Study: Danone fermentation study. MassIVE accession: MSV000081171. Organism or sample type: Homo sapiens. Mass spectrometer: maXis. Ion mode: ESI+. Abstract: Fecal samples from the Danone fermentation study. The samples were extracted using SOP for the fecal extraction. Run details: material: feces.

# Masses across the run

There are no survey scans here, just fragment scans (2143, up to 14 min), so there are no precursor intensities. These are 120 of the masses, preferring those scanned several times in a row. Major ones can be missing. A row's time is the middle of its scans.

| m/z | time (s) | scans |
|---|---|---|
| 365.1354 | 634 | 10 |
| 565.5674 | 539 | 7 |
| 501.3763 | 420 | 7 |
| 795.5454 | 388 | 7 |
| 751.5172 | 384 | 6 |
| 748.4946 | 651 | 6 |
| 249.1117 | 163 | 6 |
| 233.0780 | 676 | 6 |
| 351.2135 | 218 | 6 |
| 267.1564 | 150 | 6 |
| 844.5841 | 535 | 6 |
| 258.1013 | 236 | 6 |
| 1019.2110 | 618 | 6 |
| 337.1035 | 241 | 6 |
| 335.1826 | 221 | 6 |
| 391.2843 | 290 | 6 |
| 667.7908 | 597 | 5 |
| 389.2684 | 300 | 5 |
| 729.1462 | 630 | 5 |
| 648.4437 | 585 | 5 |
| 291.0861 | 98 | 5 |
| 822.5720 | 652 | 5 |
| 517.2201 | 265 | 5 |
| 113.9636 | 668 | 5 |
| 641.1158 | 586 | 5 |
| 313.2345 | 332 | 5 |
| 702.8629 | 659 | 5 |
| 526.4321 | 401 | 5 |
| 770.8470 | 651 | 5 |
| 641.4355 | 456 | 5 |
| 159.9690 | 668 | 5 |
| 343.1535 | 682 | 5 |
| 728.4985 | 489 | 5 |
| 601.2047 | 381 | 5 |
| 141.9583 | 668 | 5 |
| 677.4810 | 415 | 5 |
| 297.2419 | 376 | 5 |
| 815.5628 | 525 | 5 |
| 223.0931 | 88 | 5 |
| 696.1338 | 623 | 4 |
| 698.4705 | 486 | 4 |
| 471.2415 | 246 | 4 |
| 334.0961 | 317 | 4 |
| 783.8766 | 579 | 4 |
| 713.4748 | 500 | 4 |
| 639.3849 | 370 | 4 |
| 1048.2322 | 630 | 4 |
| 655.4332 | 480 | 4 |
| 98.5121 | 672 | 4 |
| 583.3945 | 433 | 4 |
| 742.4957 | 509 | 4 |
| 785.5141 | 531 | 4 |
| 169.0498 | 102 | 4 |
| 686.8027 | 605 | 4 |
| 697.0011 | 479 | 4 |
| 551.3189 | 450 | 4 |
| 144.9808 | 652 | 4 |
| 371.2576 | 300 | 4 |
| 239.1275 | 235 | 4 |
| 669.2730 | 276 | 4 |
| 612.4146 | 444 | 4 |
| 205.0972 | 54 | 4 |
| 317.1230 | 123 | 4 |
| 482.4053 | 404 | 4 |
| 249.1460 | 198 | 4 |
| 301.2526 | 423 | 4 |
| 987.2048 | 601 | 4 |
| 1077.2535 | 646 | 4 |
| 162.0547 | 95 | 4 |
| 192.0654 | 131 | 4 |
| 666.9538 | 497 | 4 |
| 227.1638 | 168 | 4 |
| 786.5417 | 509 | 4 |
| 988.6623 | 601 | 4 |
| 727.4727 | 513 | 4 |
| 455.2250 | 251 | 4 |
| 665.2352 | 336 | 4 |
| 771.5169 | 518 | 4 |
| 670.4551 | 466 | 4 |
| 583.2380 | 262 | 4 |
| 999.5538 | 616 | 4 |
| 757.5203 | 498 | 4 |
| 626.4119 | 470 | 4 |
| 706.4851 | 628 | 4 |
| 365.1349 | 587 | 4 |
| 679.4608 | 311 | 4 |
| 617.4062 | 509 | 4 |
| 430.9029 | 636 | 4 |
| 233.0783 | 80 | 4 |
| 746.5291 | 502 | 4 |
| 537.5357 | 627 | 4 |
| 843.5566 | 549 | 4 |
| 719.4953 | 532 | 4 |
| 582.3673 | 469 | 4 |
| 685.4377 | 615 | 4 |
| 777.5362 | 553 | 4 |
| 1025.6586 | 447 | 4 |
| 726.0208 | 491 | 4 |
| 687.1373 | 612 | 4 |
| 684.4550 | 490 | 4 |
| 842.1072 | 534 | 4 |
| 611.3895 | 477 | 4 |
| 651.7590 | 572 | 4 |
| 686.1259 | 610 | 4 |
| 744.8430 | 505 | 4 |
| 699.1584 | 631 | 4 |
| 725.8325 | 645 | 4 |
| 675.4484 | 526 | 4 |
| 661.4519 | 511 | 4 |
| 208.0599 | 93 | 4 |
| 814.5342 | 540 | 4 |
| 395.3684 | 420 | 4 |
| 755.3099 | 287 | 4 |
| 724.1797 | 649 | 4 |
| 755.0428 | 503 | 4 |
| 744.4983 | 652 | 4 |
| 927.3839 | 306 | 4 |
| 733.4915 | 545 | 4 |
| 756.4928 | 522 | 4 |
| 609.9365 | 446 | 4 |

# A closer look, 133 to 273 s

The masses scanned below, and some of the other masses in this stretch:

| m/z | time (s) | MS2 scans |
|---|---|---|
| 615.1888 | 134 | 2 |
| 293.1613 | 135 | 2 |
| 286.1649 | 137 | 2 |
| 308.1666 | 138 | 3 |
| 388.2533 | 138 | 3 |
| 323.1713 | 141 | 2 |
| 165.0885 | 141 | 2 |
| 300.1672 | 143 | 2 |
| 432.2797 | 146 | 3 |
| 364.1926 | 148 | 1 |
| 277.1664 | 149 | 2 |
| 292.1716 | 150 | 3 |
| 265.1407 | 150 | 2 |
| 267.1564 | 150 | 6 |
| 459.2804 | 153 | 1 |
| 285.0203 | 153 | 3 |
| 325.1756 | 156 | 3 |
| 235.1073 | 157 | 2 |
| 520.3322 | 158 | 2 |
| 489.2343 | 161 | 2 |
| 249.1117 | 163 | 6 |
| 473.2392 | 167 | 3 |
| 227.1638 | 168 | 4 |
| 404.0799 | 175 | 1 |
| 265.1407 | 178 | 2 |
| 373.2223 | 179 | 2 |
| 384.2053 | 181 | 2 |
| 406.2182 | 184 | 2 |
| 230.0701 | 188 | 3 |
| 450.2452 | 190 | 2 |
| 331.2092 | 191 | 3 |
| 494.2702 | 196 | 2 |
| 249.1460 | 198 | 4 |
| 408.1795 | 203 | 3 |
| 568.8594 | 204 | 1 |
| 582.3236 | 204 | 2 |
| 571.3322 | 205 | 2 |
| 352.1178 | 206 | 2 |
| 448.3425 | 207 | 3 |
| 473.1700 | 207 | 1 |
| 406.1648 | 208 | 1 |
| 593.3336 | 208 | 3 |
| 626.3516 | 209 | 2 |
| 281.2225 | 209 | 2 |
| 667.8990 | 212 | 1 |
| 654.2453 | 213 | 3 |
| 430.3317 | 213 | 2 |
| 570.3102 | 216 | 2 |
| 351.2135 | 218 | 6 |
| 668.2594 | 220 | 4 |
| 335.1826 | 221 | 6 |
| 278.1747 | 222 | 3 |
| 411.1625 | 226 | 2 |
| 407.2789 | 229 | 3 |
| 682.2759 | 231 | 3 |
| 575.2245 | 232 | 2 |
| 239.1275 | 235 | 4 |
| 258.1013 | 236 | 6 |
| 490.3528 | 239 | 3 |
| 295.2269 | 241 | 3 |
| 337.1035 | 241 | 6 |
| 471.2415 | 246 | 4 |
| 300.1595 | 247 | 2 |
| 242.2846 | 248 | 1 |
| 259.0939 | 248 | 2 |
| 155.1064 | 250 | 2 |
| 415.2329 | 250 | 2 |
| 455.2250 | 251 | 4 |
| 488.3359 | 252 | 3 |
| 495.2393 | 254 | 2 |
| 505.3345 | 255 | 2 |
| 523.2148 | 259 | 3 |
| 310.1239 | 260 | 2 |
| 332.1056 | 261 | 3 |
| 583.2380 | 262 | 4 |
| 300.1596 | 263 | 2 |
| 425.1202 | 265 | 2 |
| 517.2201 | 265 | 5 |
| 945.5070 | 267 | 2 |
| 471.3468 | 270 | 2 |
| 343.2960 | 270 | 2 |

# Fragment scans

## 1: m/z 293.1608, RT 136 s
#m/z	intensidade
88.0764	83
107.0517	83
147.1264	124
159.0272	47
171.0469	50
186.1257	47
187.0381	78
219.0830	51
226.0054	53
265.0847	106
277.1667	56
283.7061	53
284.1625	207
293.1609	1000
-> By mass alone: 88.0764 C4H10NO+.

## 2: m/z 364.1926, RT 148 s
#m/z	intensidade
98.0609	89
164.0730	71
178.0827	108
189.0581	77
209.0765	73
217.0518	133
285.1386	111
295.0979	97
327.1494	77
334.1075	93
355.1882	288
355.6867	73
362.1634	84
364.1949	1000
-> By mass alone: 98.0609 C5H8NO+.

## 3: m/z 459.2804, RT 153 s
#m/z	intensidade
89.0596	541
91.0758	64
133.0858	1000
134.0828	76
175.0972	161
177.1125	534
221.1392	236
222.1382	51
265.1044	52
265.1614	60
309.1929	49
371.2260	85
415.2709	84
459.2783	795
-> Ion formula C20H43O11+; adduct and structure open. Class: Organooxygen compounds.
Peak formulas, by exact mass:
459.2783: C20H43O11+ (precursor)
371.2260: C16H35O9+ (loss of C4H8O2)
221.1392: C10H21O5+
177.1125: C8H17O4+
175.0972: C8H15O4+
133.0858: C6H13O3+
91.0758: C4H11O2+
89.0596: C4H9O2+

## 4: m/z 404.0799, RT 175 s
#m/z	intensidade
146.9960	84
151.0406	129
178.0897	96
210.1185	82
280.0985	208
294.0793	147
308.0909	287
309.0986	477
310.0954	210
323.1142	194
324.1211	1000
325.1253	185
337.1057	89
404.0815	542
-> C19H18NO7S+; most likely C19H17NO7S as [M+H]+. No structure assigned.
Peak formulas, by exact mass:
404.0815: C19H18NO7S+ (precursor)
324.1211: C19H18NO4+ (loss of SO3)
323.1142: C19H17NO4+•
309.0986: C18H15NO4+•
308.0909: C18H14NO4+ (loss of CH4O3S)

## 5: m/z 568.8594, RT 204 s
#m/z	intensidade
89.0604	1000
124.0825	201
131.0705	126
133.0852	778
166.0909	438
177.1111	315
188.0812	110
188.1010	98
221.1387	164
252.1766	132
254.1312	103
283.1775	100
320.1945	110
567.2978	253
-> By mass alone: 131.0705 C6H11O3+, 89.0604 C4H9O2+.

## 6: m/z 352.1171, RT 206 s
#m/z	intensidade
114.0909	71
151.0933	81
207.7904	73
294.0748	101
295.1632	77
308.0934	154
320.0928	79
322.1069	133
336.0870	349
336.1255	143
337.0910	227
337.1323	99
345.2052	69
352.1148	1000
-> Mass differences fit CH2O to 322.1069.

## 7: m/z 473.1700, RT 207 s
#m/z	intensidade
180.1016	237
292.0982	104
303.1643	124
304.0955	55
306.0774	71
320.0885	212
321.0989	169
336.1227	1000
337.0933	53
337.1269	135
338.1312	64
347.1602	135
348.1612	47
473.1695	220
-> Ion formula probably C27H25N2O6+. This scan alone may not settle the call.
Peak formulas, by exact mass:
473.1695: C27H25N2O6+ (precursor)
336.1227: C20H18NO4+
321.0989: C19H15NO4+•
306.0774: C18H12NO4+
304.0955: C19H14NO3+
292.0982: C21H12N2+•
180.1016: C10H14NO2+

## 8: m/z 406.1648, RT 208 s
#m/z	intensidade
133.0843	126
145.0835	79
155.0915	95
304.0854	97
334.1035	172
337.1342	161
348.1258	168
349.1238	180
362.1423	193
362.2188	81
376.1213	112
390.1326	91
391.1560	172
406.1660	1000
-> Ion formula C24H24NO5+; adduct and structure open. This scan alone may not settle the call.

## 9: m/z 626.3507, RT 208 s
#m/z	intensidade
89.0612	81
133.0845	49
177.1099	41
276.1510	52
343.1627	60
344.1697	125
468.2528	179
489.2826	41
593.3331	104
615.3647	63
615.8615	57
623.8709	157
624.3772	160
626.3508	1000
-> Ion formula probably C30H53NNaO11+. This ion alone may not settle the call.

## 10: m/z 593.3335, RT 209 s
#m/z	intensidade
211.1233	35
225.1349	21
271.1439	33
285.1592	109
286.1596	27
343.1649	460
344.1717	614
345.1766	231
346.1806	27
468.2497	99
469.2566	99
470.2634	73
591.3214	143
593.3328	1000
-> C33H45N4O6+; most likely C33H44N4O6 as [M+H]+. No structure assigned. Class: Tetrapyrroles and derivatives.
Ranked candidates for C33H44N4O6 [M+H]+:
CCC1=C(C)C(=O)NC1CC1=NC(=Cc2[nH]c(CC3NC(=O)C(CC)C3C)c(C)c2CCC(=O)O)C(CCC(=O)O)=C1C (in silico) 12%
CCC=C(C)C(Cc1[nH]c(C=C2N=C(CC3NC(=O)C(C)=C3CC)C(C)=C2CCC(=O)O)c(CCC(=O)O)c1C)NC=O 4%
something else 84%
Peak formulas, by exact mass:
593.3328: C33H45N4O6+ (precursor)
470.2634: C26H36N3O5+
469.2566: C28H37O6+
468.2497: C26H34N3O5+
344.1717: C19H24N2O4+•
343.1649: C19H23N2O4+
285.1592: C17H21N2O2+
271.1439: C16H19N2O2+
211.1233: C14H15N2+

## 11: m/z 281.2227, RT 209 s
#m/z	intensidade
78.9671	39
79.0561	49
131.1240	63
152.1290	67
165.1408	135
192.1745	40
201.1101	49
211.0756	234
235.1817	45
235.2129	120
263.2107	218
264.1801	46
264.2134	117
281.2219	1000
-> Ion formula C16H29N2O2+; adduct and structure open. This scan alone may not settle the call.

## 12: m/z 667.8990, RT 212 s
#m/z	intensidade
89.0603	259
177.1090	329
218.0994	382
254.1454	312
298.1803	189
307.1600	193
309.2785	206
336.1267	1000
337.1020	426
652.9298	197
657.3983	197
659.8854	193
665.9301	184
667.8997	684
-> By mass alone: 89.0603 C4H9O2+.

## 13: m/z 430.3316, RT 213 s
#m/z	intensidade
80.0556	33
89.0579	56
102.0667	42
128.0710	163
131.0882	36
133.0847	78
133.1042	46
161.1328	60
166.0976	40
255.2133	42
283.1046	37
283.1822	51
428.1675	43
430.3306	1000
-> Ion formula C27H44NO3+; adduct and structure open.

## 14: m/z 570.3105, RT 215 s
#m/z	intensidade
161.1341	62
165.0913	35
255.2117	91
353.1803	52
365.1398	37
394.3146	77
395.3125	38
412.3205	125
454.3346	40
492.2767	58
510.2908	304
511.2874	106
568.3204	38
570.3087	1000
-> C29H48NO8S+; most likely C29H47NO8S as [M+H]+. No structure assigned.

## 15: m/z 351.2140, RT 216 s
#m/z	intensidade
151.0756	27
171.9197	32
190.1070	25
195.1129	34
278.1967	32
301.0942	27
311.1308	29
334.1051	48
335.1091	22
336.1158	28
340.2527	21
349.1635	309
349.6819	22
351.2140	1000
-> Ion formula probably C18H32NaO5+. This scan alone may not settle the call.

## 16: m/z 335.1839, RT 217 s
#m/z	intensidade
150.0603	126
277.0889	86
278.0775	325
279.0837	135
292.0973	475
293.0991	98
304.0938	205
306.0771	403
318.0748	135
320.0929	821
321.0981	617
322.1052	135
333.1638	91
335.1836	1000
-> No confident match or formula.

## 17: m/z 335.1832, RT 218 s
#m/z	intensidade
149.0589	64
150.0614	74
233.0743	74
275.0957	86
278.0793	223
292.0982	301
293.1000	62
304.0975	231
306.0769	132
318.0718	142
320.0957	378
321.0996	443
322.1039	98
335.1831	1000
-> No annotation.

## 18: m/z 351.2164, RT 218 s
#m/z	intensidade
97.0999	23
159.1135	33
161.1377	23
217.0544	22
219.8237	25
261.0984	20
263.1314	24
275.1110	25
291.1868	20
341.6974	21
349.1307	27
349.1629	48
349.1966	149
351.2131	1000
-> Ion formula probably C18H32NaO5+. This scan alone may not settle the call.

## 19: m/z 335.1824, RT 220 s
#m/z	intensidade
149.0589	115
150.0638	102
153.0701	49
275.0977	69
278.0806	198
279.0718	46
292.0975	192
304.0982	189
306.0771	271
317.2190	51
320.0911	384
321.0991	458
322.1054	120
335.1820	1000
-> Ion formula probably C17H28NaO5+. This ion alone may not settle the call. Some main peaks are unassigned, so the spectrum may be mixed.

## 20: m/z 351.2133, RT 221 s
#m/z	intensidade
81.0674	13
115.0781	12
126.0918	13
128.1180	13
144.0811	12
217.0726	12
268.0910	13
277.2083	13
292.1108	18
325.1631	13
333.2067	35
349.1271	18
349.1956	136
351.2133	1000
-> Ion formula probably C18H32NaO5+. This scan alone may not settle the call.

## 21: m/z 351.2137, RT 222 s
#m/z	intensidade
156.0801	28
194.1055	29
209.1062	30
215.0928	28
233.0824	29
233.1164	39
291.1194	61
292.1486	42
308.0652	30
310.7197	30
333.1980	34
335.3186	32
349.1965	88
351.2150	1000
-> Ion formula probably C18H32NaO5+. This scan alone may not settle the call.

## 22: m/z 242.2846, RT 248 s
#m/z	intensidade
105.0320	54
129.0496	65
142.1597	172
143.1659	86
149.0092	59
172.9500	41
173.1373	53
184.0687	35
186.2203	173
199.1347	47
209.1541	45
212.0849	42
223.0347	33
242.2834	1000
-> Ion formula C16H36N+; adduct and structure open.

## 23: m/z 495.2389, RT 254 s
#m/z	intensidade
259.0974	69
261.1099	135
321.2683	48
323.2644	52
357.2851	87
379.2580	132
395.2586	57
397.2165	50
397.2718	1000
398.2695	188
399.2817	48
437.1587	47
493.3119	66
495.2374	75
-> Ion formula C24H40NaO7S+; adduct and structure open. Class: Steroids and steroid derivatives.
Peak formulas, by exact mass:
495.2374: C24H40NaO7S+ (precursor)
437.1587: C20H30NaO7S+ (loss of C4H10)
397.2718: C24H38NaO3+ (loss of H2O4S)
261.1099: C13H18NaO4+

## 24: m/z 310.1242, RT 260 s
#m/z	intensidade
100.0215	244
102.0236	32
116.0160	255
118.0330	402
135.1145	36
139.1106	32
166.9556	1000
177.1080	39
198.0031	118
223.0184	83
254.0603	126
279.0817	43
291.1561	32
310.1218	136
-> C12H25NO4PS+; most likely C12H24NO4PS as [M+H]+. No structure assigned.
Peak formulas, by exact mass:
310.1218: C12H25NO4PS+ (precursor)
279.0817: C11H20O4PS+ (loss of CH5N)
254.0603: C8H17NO4PS+ (loss of C4H8)
223.0184: C7H12O4PS+ (loss of C5H13N)
166.9556: C3H4O4PS+
116.0160: C4H6NOS+
100.0215: C4H6NS+

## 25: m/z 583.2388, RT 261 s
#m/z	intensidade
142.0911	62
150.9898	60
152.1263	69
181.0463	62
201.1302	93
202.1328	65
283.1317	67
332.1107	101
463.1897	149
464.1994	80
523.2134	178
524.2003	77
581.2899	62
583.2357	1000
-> Ion formula probably C26H40NaO13+. This scan alone may not settle the call.

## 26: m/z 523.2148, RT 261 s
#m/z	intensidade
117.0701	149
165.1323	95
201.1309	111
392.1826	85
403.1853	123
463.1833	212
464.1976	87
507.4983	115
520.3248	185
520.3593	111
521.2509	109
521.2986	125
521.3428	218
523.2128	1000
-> Ion formula probably C24H36NaO11+. This scan alone may not settle the call.

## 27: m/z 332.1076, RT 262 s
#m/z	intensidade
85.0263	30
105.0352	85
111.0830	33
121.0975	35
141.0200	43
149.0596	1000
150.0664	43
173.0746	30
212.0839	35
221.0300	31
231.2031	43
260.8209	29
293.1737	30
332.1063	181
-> Elutes with scan 24, and together they fit one molecule, C12H24NO4PS, as [M+H]+ there and [M+Na]+ here. Going by this scan only: C16H18N3O3S+; most likely C16H17N3O3S as [M+H]+. No structure assigned. This scan alone may not settle the call.
Peak formulas, by exact mass:
332.1063: C16H18N3O3S+ (precursor)
150.0664: C7H8N3O+
149.0596: C9H9O2+

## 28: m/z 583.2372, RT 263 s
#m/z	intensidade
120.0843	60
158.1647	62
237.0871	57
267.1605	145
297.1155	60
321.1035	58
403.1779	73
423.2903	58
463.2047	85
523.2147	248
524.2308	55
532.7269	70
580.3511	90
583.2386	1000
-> Ion formula C26H40NaO13+; adduct and structure open. This scan alone may not settle the call.

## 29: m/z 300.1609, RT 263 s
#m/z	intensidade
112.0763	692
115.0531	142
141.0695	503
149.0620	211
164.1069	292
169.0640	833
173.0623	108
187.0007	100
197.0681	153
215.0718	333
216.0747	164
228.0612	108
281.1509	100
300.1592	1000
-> Ion formula probably C18H22NO3+. This scan alone may not settle the call.
Ranked candidates for C18H21NO3 [M+H]+:
CC(C=CC(=O)N1CCCCC1)=Cc1ccc2c(c1)OCO2 6%
O=C(CC=CC=Cc1ccc2c(c1)OCO2)N1CCCCC1 4%
something else 90%
Peak formulas, by exact mass:
300.1592: C18H22NO3+ (precursor)
169.0640: C12H9O+
164.1069: C10H14NO+
141.0695: C11H9+
115.0531: C9H7+
112.0763: C6H10NO+

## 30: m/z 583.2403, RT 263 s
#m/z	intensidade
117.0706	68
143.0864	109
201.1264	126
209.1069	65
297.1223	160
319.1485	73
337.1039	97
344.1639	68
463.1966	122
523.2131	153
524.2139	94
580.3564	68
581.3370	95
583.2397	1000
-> Ion formula probably C28H39O13+. This scan alone may not settle the call.

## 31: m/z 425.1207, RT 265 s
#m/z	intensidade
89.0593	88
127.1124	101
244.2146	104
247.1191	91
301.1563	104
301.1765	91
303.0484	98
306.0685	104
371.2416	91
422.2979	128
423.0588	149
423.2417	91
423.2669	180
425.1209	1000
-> Ion formula probably C21H22NaO8+.

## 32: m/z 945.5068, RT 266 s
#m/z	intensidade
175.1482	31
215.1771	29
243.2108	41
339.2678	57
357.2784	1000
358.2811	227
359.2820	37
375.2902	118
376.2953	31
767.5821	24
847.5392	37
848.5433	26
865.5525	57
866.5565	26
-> Ion formula C48H81O14S2+; adduct and structure open. Class: Steroids and steroid derivatives.
Ranked candidates for C24H40O7S [2M+H]+:
Ursodeoxycholic acid 3-sulfate, CC(CCC(=O)O)C1CCC2C3C(O)CC4CC(OS(=O)(=O)O)CCC4(C)C3CCC12C 13%
CC(CCC(=O)O)C1CCC2C3CCC4CC(OS(=O)(=O)O)CCC4(C)C3CC(O)C12C 12%
deoxycholic acid 12-sulfate, CC(CCC(=O)O)C1CCC2C3CCC4CC(O)CCC4(C)C3CC(OS(=O)(=O)O)C12C 6%
Chenodeoxycholic acid sulfate, CC(CCC(=O)O)C1CCC2C3C(OS(=O)(=O)O)CC4CC(O)CCC4(C)C3CCC12C 4%
something else 65%
Peak formulas, by exact mass:
865.5525: C48H81O11S+ (loss of SO3)
357.2784: C24H37O2+
339.2678: C24H35O+
243.2108: C18H27+

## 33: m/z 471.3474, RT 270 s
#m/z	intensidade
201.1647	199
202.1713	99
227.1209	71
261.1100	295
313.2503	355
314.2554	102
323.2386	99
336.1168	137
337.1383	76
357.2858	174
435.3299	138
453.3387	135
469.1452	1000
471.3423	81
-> Ion formula C30H47O4+; adduct and structure open.

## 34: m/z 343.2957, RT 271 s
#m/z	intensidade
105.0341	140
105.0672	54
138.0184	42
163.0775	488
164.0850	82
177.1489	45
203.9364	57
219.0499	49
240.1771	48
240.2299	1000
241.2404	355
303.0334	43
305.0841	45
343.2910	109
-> Ion formula probably C19H39N2O3+. This scan alone may not settle the call.

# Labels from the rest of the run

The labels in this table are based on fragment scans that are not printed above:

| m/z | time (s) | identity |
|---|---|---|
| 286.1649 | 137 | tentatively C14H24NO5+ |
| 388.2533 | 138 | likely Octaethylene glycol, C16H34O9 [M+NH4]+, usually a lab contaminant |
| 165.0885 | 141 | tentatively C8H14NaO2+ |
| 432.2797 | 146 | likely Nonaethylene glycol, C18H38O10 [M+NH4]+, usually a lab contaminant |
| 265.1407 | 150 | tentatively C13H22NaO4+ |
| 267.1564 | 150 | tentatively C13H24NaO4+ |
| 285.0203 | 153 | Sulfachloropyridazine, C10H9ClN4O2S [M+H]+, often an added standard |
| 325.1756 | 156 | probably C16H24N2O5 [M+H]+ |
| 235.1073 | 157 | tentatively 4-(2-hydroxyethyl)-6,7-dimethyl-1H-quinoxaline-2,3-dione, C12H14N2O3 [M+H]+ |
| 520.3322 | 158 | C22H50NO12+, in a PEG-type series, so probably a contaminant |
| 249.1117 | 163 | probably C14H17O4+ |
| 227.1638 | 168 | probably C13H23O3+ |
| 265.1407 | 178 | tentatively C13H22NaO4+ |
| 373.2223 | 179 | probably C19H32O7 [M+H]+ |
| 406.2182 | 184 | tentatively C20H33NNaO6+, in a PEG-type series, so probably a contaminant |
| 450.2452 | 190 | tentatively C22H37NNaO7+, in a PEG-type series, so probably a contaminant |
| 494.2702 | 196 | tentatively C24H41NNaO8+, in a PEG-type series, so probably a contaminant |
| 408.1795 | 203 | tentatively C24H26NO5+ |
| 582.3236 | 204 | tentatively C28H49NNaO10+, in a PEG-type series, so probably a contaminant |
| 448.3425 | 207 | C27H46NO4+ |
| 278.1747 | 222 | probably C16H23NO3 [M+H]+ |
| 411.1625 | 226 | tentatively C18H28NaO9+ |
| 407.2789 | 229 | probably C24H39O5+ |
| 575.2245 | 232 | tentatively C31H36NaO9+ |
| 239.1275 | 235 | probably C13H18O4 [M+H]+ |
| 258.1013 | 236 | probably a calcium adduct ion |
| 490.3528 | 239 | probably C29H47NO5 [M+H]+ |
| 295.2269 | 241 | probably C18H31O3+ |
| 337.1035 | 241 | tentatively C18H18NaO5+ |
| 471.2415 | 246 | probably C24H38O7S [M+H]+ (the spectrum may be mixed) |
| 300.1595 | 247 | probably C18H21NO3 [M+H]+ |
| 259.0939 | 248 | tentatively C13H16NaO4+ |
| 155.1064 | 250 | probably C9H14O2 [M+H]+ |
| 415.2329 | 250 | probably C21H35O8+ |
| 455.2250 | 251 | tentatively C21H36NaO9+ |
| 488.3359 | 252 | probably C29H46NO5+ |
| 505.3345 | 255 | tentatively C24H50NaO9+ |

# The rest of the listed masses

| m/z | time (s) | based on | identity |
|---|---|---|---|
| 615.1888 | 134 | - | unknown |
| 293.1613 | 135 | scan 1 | unknown |
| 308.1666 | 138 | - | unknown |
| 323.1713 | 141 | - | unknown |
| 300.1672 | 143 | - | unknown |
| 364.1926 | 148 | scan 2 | unknown |
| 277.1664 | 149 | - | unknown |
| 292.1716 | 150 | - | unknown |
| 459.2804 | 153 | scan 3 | C20H43O11+, in a PEG-type series, so probably a contaminant |
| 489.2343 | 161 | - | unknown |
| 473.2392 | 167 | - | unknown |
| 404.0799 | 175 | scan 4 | probably C19H17NO7S [M+H]+ |
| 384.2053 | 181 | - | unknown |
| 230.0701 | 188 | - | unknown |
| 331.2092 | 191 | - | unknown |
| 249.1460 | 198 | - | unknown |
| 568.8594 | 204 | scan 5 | unknown |
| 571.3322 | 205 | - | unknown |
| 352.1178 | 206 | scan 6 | unknown |
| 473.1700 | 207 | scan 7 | tentatively C27H25N2O6+ |
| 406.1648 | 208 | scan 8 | probably C24H24NO5+ |
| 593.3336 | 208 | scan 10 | probably C33H44N4O6 [M+H]+ |
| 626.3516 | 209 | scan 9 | tentatively C30H53NNaO11+, in a PEG-type series, so probably a contaminant |
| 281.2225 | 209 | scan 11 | probably C16H29N2O2+ |
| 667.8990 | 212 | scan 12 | unknown |
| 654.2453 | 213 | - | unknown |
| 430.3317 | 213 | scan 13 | probably C27H44NO3+ |
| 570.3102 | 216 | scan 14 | probably C29H47NO8S [M+H]+ |
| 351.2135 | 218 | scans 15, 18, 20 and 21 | tentatively C18H32NaO5+ |
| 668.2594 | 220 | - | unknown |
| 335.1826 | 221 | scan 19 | tentatively C17H28NaO5+ (the spectrum may be mixed) |
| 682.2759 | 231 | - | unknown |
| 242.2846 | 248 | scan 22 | probably C16H36N+ |
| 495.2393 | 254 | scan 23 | C24H40NaO7S+ |
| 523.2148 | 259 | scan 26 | tentatively C24H36NaO11+ |
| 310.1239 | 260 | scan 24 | probably C12H24NO4PS [M+H]+ |
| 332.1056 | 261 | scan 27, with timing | probably C16H17N3O3S [M+H]+, though it may just be [M+Na]+ of the molecule that gives 310.1239 (C12H24NO4PS) |
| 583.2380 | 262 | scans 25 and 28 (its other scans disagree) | tentatively C26H40NaO13+ |
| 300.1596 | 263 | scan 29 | tentatively C18H22NO3+ |
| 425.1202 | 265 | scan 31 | tentatively C21H22NaO8+ |
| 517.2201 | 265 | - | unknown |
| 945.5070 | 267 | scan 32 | C48H81O14S2+ |
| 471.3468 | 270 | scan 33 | probably C30H47O4+ |
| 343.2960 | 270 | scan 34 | tentatively C19H39N2O3+ |